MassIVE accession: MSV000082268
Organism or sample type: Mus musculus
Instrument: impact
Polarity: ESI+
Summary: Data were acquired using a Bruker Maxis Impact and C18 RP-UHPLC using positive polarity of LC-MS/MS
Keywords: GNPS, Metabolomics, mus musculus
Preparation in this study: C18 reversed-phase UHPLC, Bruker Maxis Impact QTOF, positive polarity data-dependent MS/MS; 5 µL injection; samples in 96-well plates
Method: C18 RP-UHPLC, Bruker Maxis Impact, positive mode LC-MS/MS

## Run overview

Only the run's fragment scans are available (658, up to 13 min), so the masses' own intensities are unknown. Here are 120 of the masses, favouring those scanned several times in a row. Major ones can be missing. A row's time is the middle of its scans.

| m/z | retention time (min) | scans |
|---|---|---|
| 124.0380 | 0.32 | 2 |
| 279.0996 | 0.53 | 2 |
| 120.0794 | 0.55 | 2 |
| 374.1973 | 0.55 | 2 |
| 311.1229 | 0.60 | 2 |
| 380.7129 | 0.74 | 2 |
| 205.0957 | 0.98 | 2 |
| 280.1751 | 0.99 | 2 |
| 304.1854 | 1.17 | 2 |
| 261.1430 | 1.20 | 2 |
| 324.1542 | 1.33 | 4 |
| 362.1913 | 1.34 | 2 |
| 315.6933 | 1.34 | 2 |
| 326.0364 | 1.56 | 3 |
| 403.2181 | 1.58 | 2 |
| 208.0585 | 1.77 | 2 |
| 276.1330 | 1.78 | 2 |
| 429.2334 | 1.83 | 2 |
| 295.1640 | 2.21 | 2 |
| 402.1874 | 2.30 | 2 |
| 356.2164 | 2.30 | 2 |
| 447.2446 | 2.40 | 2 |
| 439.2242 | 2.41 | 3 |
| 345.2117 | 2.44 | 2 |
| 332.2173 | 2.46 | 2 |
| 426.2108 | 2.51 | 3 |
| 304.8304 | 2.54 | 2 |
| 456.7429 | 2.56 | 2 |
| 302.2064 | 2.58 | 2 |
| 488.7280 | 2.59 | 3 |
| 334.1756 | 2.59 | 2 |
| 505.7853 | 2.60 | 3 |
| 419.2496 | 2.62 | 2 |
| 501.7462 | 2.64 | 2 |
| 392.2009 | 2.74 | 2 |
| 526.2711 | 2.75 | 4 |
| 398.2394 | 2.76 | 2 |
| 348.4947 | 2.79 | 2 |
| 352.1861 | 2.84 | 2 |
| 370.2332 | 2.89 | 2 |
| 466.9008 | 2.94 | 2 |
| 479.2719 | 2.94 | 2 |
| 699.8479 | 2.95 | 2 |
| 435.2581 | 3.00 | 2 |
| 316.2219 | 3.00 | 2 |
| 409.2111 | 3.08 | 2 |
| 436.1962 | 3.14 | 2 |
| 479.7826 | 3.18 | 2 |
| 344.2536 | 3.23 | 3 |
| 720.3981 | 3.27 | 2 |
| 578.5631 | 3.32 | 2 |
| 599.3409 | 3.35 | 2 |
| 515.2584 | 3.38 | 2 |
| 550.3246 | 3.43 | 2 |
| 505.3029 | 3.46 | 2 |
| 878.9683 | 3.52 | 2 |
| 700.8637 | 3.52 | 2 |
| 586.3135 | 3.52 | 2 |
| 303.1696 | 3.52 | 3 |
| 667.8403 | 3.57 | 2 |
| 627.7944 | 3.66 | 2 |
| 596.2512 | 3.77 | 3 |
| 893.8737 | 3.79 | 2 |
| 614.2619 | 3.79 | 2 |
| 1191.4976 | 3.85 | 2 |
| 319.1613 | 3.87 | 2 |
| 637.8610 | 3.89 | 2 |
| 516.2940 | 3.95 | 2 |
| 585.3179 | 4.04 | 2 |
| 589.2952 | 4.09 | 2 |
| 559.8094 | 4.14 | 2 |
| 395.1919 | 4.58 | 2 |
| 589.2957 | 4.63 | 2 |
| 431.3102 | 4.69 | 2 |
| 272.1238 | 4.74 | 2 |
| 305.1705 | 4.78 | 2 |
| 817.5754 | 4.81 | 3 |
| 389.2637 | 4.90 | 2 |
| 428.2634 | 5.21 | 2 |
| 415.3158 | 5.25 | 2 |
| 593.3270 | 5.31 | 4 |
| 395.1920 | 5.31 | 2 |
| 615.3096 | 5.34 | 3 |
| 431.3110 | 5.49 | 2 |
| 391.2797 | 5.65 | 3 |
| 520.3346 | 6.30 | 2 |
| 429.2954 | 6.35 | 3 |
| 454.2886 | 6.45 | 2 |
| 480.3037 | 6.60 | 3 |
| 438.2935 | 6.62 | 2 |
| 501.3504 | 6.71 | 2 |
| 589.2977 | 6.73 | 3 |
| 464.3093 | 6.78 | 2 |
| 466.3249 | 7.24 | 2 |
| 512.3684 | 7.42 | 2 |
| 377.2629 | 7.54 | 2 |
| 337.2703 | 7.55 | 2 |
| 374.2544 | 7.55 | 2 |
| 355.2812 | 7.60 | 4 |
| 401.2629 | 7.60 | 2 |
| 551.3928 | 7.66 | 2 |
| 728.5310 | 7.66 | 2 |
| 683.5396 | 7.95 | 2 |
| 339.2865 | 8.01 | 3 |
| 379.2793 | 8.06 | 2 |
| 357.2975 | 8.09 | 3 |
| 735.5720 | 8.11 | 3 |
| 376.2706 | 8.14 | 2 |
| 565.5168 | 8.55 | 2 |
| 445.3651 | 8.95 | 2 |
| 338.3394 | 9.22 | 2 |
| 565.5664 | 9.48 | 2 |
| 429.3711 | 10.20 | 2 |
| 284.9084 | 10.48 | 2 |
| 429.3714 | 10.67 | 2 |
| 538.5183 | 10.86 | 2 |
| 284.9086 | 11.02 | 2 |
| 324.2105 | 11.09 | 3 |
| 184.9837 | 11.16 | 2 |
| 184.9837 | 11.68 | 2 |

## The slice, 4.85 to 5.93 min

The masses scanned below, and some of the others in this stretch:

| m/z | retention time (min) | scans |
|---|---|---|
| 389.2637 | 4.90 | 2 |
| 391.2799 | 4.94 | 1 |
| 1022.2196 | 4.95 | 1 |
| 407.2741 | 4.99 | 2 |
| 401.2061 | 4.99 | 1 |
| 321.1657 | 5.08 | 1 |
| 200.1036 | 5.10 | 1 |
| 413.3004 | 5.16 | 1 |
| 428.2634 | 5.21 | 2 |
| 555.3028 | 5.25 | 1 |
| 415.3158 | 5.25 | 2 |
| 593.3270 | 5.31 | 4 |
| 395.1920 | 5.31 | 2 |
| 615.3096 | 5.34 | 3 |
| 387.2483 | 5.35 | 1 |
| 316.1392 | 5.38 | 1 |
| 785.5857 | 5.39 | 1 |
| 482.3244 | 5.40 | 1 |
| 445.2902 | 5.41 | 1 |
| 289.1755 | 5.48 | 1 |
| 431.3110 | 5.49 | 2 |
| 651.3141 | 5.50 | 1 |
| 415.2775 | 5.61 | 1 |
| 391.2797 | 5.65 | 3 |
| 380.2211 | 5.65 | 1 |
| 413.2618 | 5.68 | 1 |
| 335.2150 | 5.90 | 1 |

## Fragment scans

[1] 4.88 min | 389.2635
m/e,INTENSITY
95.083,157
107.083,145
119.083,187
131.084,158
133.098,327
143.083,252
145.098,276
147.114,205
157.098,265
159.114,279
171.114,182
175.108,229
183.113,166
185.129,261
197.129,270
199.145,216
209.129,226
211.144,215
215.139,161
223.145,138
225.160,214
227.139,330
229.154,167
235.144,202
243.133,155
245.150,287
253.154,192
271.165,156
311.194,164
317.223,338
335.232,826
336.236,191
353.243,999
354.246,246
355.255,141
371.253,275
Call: Likely 7-Ketodeoxycholic acid, CC(CCC(=O)O)C1CCC2C3C(=O)CC4CC(O)CCC4(C)C3CC(O)C12C (C24H38O5, [M+H-H2O]+). Estimated probability 0.74.
Peak formulas, by exact mass:
- 95.083 C7H11+
- 119.083 C9H11+
- 131.084 C10H11+
- 143.083 C11H11+
- 159.114 C12H15+
- 171.114 C13H15+
- 175.108 C12H15O+
- 183.113 C14H15+
- 185.129 C14H17+
- 197.129 C15H17+
- 199.145 C15H19+
- 209.129 C16H17+
- 211.144 C16H19+
- 215.139 C15H19O+
- 225.160 C17H21+
- 227.139 C16H19O+
- 229.154 C16H21O+
- 245.150 C16H21O2+
- 271.165 C18H23O2+
- 317.223 C24H29+
- 335.232 C24H31O+ (3 H2O lost)
- 353.243 C24H33O2+ (2 H2O lost)
- 371.253 C24H35O3+ (H2O lost)
Possible structures (probability):
- 7-Ketodeoxycholic acid, CC(CCC(=O)O)C1CCC2C3C(=O)CC4CC(O)CCC4(C)C3CC(O)C12C as [M+H-H2O]+: 74%
- 9(11),(5beta)-Cholenic acid-3alpha-ol-12-one, CC(CCC(=O)O)C1CCC2C3CCC4CC(O)CCC4(C)C3=CC(=O)C12C as [M+H]+: 4%
- not listed: 22%

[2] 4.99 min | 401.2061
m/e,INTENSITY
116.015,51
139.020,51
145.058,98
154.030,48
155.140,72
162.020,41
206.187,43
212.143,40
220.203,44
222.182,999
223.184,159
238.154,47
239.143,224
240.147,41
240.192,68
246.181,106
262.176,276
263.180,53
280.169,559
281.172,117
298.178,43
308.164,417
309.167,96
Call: Likely formula C19H32N2O5S ([M+H]+, ion C19H33N2O5S+). Estimated probability 0.73. Likely class: Carboxylic acids and derivatives. This scan alone may not settle the call.
Peak formulas, by exact mass:
- 116.015 C4H6NOS+
- 139.020 C7H7OS+
- 145.058 C5H9N2O3+
- 154.030 C7H8NOS+
- 155.140 C10H19O+
- 162.020 C5H8NO3S+
- 206.187 C14H24N+
- 220.203 C15H26N+
- 222.182 C14H24NO+
- 240.192 C14H26NO2+
- 246.181 C16H24NO+
- 262.176 C16H24NO2+
- 280.169 C16H26NOS+
- 308.164 C17H26NO2S+ (C2H7NO3 lost)

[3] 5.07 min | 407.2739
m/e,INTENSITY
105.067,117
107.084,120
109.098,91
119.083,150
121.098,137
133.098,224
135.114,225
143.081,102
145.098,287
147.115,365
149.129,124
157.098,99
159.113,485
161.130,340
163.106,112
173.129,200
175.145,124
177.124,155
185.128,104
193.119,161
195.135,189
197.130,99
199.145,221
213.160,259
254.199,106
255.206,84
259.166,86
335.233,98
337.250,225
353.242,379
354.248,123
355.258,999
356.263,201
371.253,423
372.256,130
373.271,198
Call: Composition C24H39O5+; not identified further.

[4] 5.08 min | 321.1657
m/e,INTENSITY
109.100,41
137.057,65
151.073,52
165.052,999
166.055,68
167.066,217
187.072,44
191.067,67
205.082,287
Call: Ion formula probably C18H25O5+. Estimated probability 0.64.
Peak formulas, by exact mass:
- 109.100 C8H13+
- 137.057 C8H9O2+
- 151.073 C9H11O2+
- 165.052 C9H9O3+
- 187.072 C12H11O2+
- 191.067 C11H11O3+
- 205.082 C12H13O3+

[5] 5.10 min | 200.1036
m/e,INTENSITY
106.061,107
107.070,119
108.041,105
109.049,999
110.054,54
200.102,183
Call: Ion formula probably C13H14NO+. This scan alone may not settle the call. Some main peaks are unassigned, so the spectrum may be mixed.

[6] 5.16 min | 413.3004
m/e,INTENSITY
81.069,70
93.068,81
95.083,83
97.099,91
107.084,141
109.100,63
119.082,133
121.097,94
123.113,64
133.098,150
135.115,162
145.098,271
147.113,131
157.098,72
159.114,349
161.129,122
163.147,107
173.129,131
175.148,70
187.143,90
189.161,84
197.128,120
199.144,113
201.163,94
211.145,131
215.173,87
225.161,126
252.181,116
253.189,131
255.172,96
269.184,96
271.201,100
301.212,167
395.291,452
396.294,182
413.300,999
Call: Composition C27H41O3+; not identified further. This scan alone may not settle the call.

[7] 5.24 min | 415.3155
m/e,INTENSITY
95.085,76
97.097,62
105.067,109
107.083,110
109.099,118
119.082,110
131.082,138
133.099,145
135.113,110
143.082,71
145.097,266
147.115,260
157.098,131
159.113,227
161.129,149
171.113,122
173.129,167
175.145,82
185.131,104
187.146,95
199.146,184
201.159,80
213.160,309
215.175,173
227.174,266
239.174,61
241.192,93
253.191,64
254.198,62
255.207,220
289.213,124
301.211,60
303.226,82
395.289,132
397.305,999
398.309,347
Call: Likely trihydroxycholestanoic acid, CC(CCCC(C)C1CCC2C3C(O)CC4CC(O)CCC4(C)C3CC(O)C12C)C(=O)O or a close isomer (C27H46O5, [M+H-2H2O]+). Estimated probability 0.84.
Peak formulas, by exact mass:
- 95.085 C7H11+
- 107.083 C8H11+
- 109.099 C8H13+
- 133.099 C10H13+
- 147.115 C11H15+
- 157.098 C12H13+
- 173.129 C13H17+
- 185.131 C14H17+
- 187.146 C14H19+
- 199.146 C15H19+
- 213.160 C16H21+
- 241.192 C18H25+
- 253.191 C19H25+
- 255.207 C19H27+
- 289.213 C19H29O2+
- 301.211 C20H29O2+
- 397.305 C27H41O2+ (H2O lost)
Possible structures for C27H46O5 [M+H-2H2O]+ (probability):
- trihydroxycholestanoic acid, CC(CCCC(C)C1CCC2C3C(O)CC4CC(O)CCC4(C)C3CC(O)C12C)C(=O)O: 21%
- CC(CCCC(C)C1CC(O)C2C3C(O)CC4CC(O)CCC4(C)C3CCC12C)C(=O)O: 6%
- CCC1C(O)C2C(CC(O)C3(C)C(C(C)CC(C)C(=O)O)CCC23)C2(C)CCC(O)CC12: 4%
- not listed: 69%

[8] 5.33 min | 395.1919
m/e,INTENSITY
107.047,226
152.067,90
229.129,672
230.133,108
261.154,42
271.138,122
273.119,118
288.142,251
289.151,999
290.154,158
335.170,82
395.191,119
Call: Likely formula C23H26N2O4 ([M+H]+, ion C23H27N2O4+). Estimated probability 0.88.
Peak formulas, by exact mass:
- 107.047 C7H7O+
- 273.119 C15H17N2O3+
- 289.151 C16H21N2O3+
- 335.170 C21H23N2O2+ (C2H4O2 lost)
- 395.191 precursor

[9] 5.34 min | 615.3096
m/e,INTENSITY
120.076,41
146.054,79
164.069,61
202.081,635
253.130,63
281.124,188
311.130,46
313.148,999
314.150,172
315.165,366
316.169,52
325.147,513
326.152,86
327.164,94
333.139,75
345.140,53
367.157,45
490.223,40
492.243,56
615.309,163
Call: Tentatively Urobilinogen, CCC1=C(C)C(Cc2[nH]c(Cc3[nH]c(CC4NC(=O)C(C)=C4CC)c(C)c3CCC(=O)O)c(CCC(=O)O)c2C)NC1=O (C33H44N4O6, [M+Na]+). Estimated probability 0.55. Likely class: Tetrapyrroles and derivatives.
Peak formulas, by exact mass:
- 164.069 C9H10NO2+
- 490.223 C26H33N3NaO5+
- 615.309 precursor
Possible structures for C33H44N4O6 [M+Na]+ (probability):
- Urobilinogen, CCC1=C(C)C(Cc2[nH]c(Cc3[nH]c(CC4NC(=O)C(C)=C4CC)c(C)c3CCC(=O)O)c(CCC(=O)O)c2C)NC1=O: 55%
- CCC1=C(C)C(Cc2[nH]c(Cc3[nH]c(CC4NC(=O)C(CC)=C4C)c(C)c3CCC(=O)O)c(CCC(=O)O)c2C)NC1=O: 16%
- not listed: 29%

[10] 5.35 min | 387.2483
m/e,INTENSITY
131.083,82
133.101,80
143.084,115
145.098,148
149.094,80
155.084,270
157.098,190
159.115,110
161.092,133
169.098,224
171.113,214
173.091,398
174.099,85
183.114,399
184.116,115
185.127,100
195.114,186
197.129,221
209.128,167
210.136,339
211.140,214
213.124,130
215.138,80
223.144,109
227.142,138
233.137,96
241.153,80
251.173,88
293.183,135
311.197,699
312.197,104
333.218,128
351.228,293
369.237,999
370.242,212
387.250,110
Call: Composition C24H35O4+; not identified further. Estimated probability 1.00. Likely class: Steroids and steroid derivatives.
Peak formulas, by exact mass:
- 131.083 C10H11+
- 133.101 C10H13+
- 143.084 C11H11+
- 145.098 C11H13+
- 149.094 C10H13O+
- 155.084 C12H11+
- 159.115 C12H15+
- 169.098 C13H13+
- 183.114 C14H15+
- 195.114 C15H15+
- 197.129 C15H17+
- 209.128 C16H17+
- 213.124 C15H17O+
- 223.144 C17H19+
- 227.142 C16H19O+
- 311.197 C21H27O2+ (C3H8O2 lost)
- 333.218 C24H29O+ (3 H2O lost)
- 351.228 C24H31O2+ (2 H2O lost)
- 369.237 C24H33O3+ (H2O lost)
- 387.250 precursor
Possible structures (probability):
- 12alpha-hydroxy-3-oxochola-4,6-dien-24-oate, CC(CCC(=O)O)C1CCC2C3C=CC4=CC(=O)CCC4(C)C3CC(O)C12C as [M+H]+: 30%
- 7alpha,12alpha-dihydroxy-3-oxochol-4-en-24-oate, CC(CCC(=O)O)C1CCC2C3C(O)CC4=CC(=O)CCC4(C)C3CC(O)C12C as [M+H-H2O]+: 5%
- not listed: 65%

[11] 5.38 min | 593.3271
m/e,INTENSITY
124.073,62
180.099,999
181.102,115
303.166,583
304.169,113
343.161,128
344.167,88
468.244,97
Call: Comes out with scan 9, and the two masses fit one molecule, C33H44N4O6, as [M+Na]+ there and [M+H]+ here. Tentatively Urobilinogen, CCC1=C(C)C(Cc2[nH]c(Cc3[nH]c(CC4NC(=O)C(C)=C4CC)c(C)c3CCC(=O)O)c(CCC(=O)O)c2C)NC1=O (C33H44N4O6, [M+H]+). Estimated probability 0.65. Likely class: Tetrapyrroles and derivatives.
Possible structures for C33H44N4O6 [M+H]+ (probability):
- Urobilinogen, CCC1=C(C)C(Cc2[nH]c(Cc3[nH]c(CC4NC(=O)C(C)=C4CC)c(C)c3CCC(=O)O)c(CCC(=O)O)c2C)NC1=O: 65%
- CCC1=C(C)C(Cc2[nH]c(Cc3[nH]c(CC4NC(=O)C(CC)=C4C)c(C)c3CCC(=O)O)c(CCC(=O)O)c2C)NC1=O: 6%
- not listed: 29%

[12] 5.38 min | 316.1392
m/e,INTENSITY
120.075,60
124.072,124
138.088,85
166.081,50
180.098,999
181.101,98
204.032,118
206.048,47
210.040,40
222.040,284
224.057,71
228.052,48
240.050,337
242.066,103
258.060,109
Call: Probably not a sample metabolite as such: calcium adduct ion, CaC13H26NO5+. Estimated probability 0.51.

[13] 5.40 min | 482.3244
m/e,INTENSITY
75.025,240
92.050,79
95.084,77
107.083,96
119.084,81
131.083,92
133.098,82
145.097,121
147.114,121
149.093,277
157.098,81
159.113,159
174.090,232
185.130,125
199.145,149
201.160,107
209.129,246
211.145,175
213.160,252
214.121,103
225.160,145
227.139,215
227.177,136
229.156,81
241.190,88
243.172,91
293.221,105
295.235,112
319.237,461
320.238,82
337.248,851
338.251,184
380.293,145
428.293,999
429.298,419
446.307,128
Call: Tentatively CSCCNC(=O)CCC(C)C1CCC2C3C(O)CC4CC(O)CCC4(C)C3CC(O)C12C (C27H47NO4S, [M+H]+). Estimated probability 0.52. Likely class: Steroids and steroid derivatives.
Peak formulas, by exact mass:
- 75.025 C3H7S+
- 92.050 C6H6N+
- 95.084 C7H11+
- 107.083 C8H11+
- 119.084 C9H11+
- 131.083 C10H11+
- 147.114 C11H15+
- 149.093 C10H13O+
- 174.090 C11H12NO+
- 185.130 C14H17+
- 199.145 C15H19+
- 201.160 C15H21+
- 209.129 C16H17+
- 211.145 C16H19+
- 213.160 C16H21+
- 214.121 C14H16NO+
- 225.160 C17H21+
- 227.139 C16H19O+
- 227.177 C17H23+
- 229.156 C16H21O+
- 243.172 C17H23O+
- 319.237 C24H31+
- 337.248 C24H33O+
- 428.293 C27H42NOS+ (3 H2O lost)
- 446.307 C27H44NO2S+ (2 H2O lost)
Possible structures for C27H47NO4S [M+H]+ (probability):
- CSCCNC(=O)CCC(C)C1CCC2C3C(O)CC4CC(O)CCC4(C)C3CC(O)C12C: 52%
- CSCCNC(=O)CCC(C)C1CCC2C3C(O)C(O)C4CC(O)CCC4(C)C3CCC12C: 9%
- not listed: 39%

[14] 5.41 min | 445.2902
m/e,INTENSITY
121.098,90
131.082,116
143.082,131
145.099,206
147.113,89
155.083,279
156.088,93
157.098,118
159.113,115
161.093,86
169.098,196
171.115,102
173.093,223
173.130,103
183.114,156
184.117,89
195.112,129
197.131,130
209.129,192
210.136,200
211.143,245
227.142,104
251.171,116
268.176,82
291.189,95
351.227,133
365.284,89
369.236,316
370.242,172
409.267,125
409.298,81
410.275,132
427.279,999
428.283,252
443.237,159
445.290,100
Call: Composition C27H41O5+; not identified further. Estimated probability 1.00.
Peak formulas, by exact mass:
- 145.099 C11H13+
- 155.083 C12H11+
- 161.093 C11H13O+
- 169.098 C13H13+
- 171.115 C13H15+
- 173.093 C12H13O+
- 173.130 C13H17+
- 183.114 C14H15+
- 197.131 C15H17+
- 209.129 C16H17+
- 227.142 C16H19O+
- 351.227 C24H31O2+
- 365.284 C26H37O+ (CH4O4 lost)
- 369.236 C24H33O3+ (C3H8O2 lost)
- 409.267 C27H37O3+ (2 H2O lost)
- 427.279 C27H39O4+ (H2O lost)
- 445.290 precursor

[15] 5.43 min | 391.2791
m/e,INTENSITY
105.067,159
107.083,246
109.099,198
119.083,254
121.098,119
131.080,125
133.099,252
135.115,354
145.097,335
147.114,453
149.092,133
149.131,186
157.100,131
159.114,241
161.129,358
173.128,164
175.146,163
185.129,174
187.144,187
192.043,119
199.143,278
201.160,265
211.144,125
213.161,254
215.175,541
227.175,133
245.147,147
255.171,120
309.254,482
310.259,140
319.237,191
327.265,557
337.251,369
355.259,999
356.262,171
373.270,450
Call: Ion formula probably C24H39O4+. Estimated probability 0.87. Likely class: Steroids and steroid derivatives. This scan alone may not settle the call.
Peak formulas, by exact mass:
- 105.067 C8H9+
- 107.083 C8H11+
- 109.099 C8H13+
- 133.099 C10H13+
- 135.115 C10H15+
- 149.131 C11H17+
- 157.100 C12H13+
- 159.114 C12H15+
- 175.146 C13H19+
- 201.160 C15H21+
- 211.144 C16H19+
- 213.161 C16H21+
- 215.175 C16H23+
- 309.254 C23H33+
- 319.237 C24H31+
- 327.265 C23H35O+ (CH2O2 + H2O lost)
- 337.251 C24H33O+ (3 H2O lost)
- 355.259 C24H35O2+ (2 H2O lost)
- 373.270 C24H37O3+ (H2O lost)

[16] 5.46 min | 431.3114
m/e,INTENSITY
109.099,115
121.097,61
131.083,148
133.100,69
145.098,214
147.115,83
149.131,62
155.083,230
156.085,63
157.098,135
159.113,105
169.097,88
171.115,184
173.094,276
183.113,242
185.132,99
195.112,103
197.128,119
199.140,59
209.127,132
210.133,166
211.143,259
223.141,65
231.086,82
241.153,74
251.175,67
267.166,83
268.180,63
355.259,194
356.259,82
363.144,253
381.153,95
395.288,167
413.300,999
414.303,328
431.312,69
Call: Composition C27H43O4+; not identified further. Estimated probability 0.94.
Peak formulas, by exact mass:
- 109.099 C8H13+
- 131.083 C10H11+
- 133.100 C10H13+
- 147.115 C11H15+
- 149.131 C11H17+
- 155.083 C12H11+
- 171.115 C13H15+
- 173.094 C12H13O+
- 185.132 C14H17+
- 355.259 C24H35O2+ (C3H8O2 lost)
- 395.288 C27H39O2+ (2 H2O lost)
- 413.300 C27H41O3+ (H2O lost)
- 431.312 precursor

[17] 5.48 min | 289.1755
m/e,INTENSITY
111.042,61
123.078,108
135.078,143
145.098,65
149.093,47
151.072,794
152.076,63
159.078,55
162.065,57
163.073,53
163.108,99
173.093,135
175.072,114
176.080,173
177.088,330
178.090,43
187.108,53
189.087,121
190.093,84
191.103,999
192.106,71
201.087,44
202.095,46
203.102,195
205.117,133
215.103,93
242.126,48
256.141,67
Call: Likely formula C18H24O3 ([M+H]+, ion C18H25O3+). Estimated probability 0.87.
Peak formulas, by exact mass:
- 111.042 C6H7O2+
- 123.078 C8H11O+
- 135.078 C9H11O+
- 149.093 C10H13O+
- 151.072 C9H11O2+
- 159.078 C11H11O+
- 163.073 C10H11O2+
- 173.093 C12H13O+
- 175.072 C11H11O2+
- 177.088 C11H13O2+
- 191.103 C12H15O2+ (C6H10O lost)
- 215.103 C14H15O2+ (C4H10O lost)

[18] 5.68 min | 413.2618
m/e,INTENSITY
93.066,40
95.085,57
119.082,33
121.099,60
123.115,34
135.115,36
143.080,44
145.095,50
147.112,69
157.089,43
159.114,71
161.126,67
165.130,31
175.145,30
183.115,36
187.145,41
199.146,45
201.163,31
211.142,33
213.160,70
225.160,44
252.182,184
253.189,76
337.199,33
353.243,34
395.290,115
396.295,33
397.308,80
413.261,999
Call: Ion formula probably C24H38NaO4+. This scan alone may not settle the call. Estimated probability 0.69.
Peak formulas, by exact mass:
- 95.085 C7H11+
- 135.115 C10H15+
- 199.146 C15H19+
- 201.163 C15H21+
- 353.243 C22H34NaO2+ (C2H4O2 lost)
- 413.261 precursor
Possible structures for C24H38O4 [M+Na]+ (probability):
- CCC=CC=CC=CCCCCCCCCC1(C)CC2(C)OC(=O)CC2OO1: 12%
- Aculeatin e, CCCCCCCCCCCC1CC(O)CC2(CCC3(C=CC(=O)C=C3)O2)O1: 7%
- not listed: 81%

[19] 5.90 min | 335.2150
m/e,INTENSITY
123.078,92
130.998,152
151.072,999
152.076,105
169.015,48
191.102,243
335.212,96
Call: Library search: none. Candidate ion formulas, none certain: C15H31N2O6+, score 0.21.

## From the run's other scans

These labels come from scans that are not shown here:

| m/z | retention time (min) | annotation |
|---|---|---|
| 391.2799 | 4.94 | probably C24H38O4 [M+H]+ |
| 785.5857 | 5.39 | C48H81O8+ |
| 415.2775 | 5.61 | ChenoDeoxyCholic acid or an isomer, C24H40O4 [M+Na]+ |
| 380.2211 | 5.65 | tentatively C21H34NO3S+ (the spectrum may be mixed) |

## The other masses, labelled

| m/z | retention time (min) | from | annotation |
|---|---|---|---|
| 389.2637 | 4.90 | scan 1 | likely 7-Ketodeoxycholic acid, C24H38O5 [M+H-H2O]+ |
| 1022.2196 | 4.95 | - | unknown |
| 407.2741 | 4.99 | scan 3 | probably C24H39O5+ |
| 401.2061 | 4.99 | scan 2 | probably C19H32N2O5S [M+H]+ |
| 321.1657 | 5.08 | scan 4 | tentatively C18H25O5+ |
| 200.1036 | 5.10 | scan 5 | tentatively C13H14NO+ (the spectrum may be mixed) |
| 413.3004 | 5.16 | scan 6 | probably C27H41O3+ |
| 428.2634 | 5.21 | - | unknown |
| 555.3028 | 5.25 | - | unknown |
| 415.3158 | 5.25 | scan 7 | likely trihydroxycholestanoic acid or an isomer, C27H46O5 [M+H-2H2O]+ |
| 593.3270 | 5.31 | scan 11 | tentatively Urobilinogen, C33H44N4O6 [M+H]+ |
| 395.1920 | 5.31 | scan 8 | probably C23H26N2O4 [M+H]+ |
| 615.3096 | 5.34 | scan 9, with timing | probably [M+Na]+ of the molecule that gives 593.3270 (tentatively Urobilinogen) |
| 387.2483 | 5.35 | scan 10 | C24H35O4+ |
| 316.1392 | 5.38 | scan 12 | probably a calcium adduct ion |
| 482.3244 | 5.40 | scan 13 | tentatively CSCCNC(=O)CCC(C)C1CCC2C3C(O)CC4CC(O)CCC4(C)C3CC(O)C12C, C27H47NO4S [M+H]+ |
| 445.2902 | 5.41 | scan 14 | C27H41O5+ |
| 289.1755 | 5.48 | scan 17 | probably C18H24O3 [M+H]+ |
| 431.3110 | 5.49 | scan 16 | C27H43O4+ |
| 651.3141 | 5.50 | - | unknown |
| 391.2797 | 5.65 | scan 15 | tentatively C24H39O4+ |
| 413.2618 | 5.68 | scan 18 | tentatively C24H38NaO4+ |
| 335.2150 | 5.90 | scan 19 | unknown |

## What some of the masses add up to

- At 5.31 min, 2 masses probably come from one molecule, tentatively Urobilinogen (C33H44N4O6): 593.3270 [M+H]+ and 615.3096 [M+Na]+.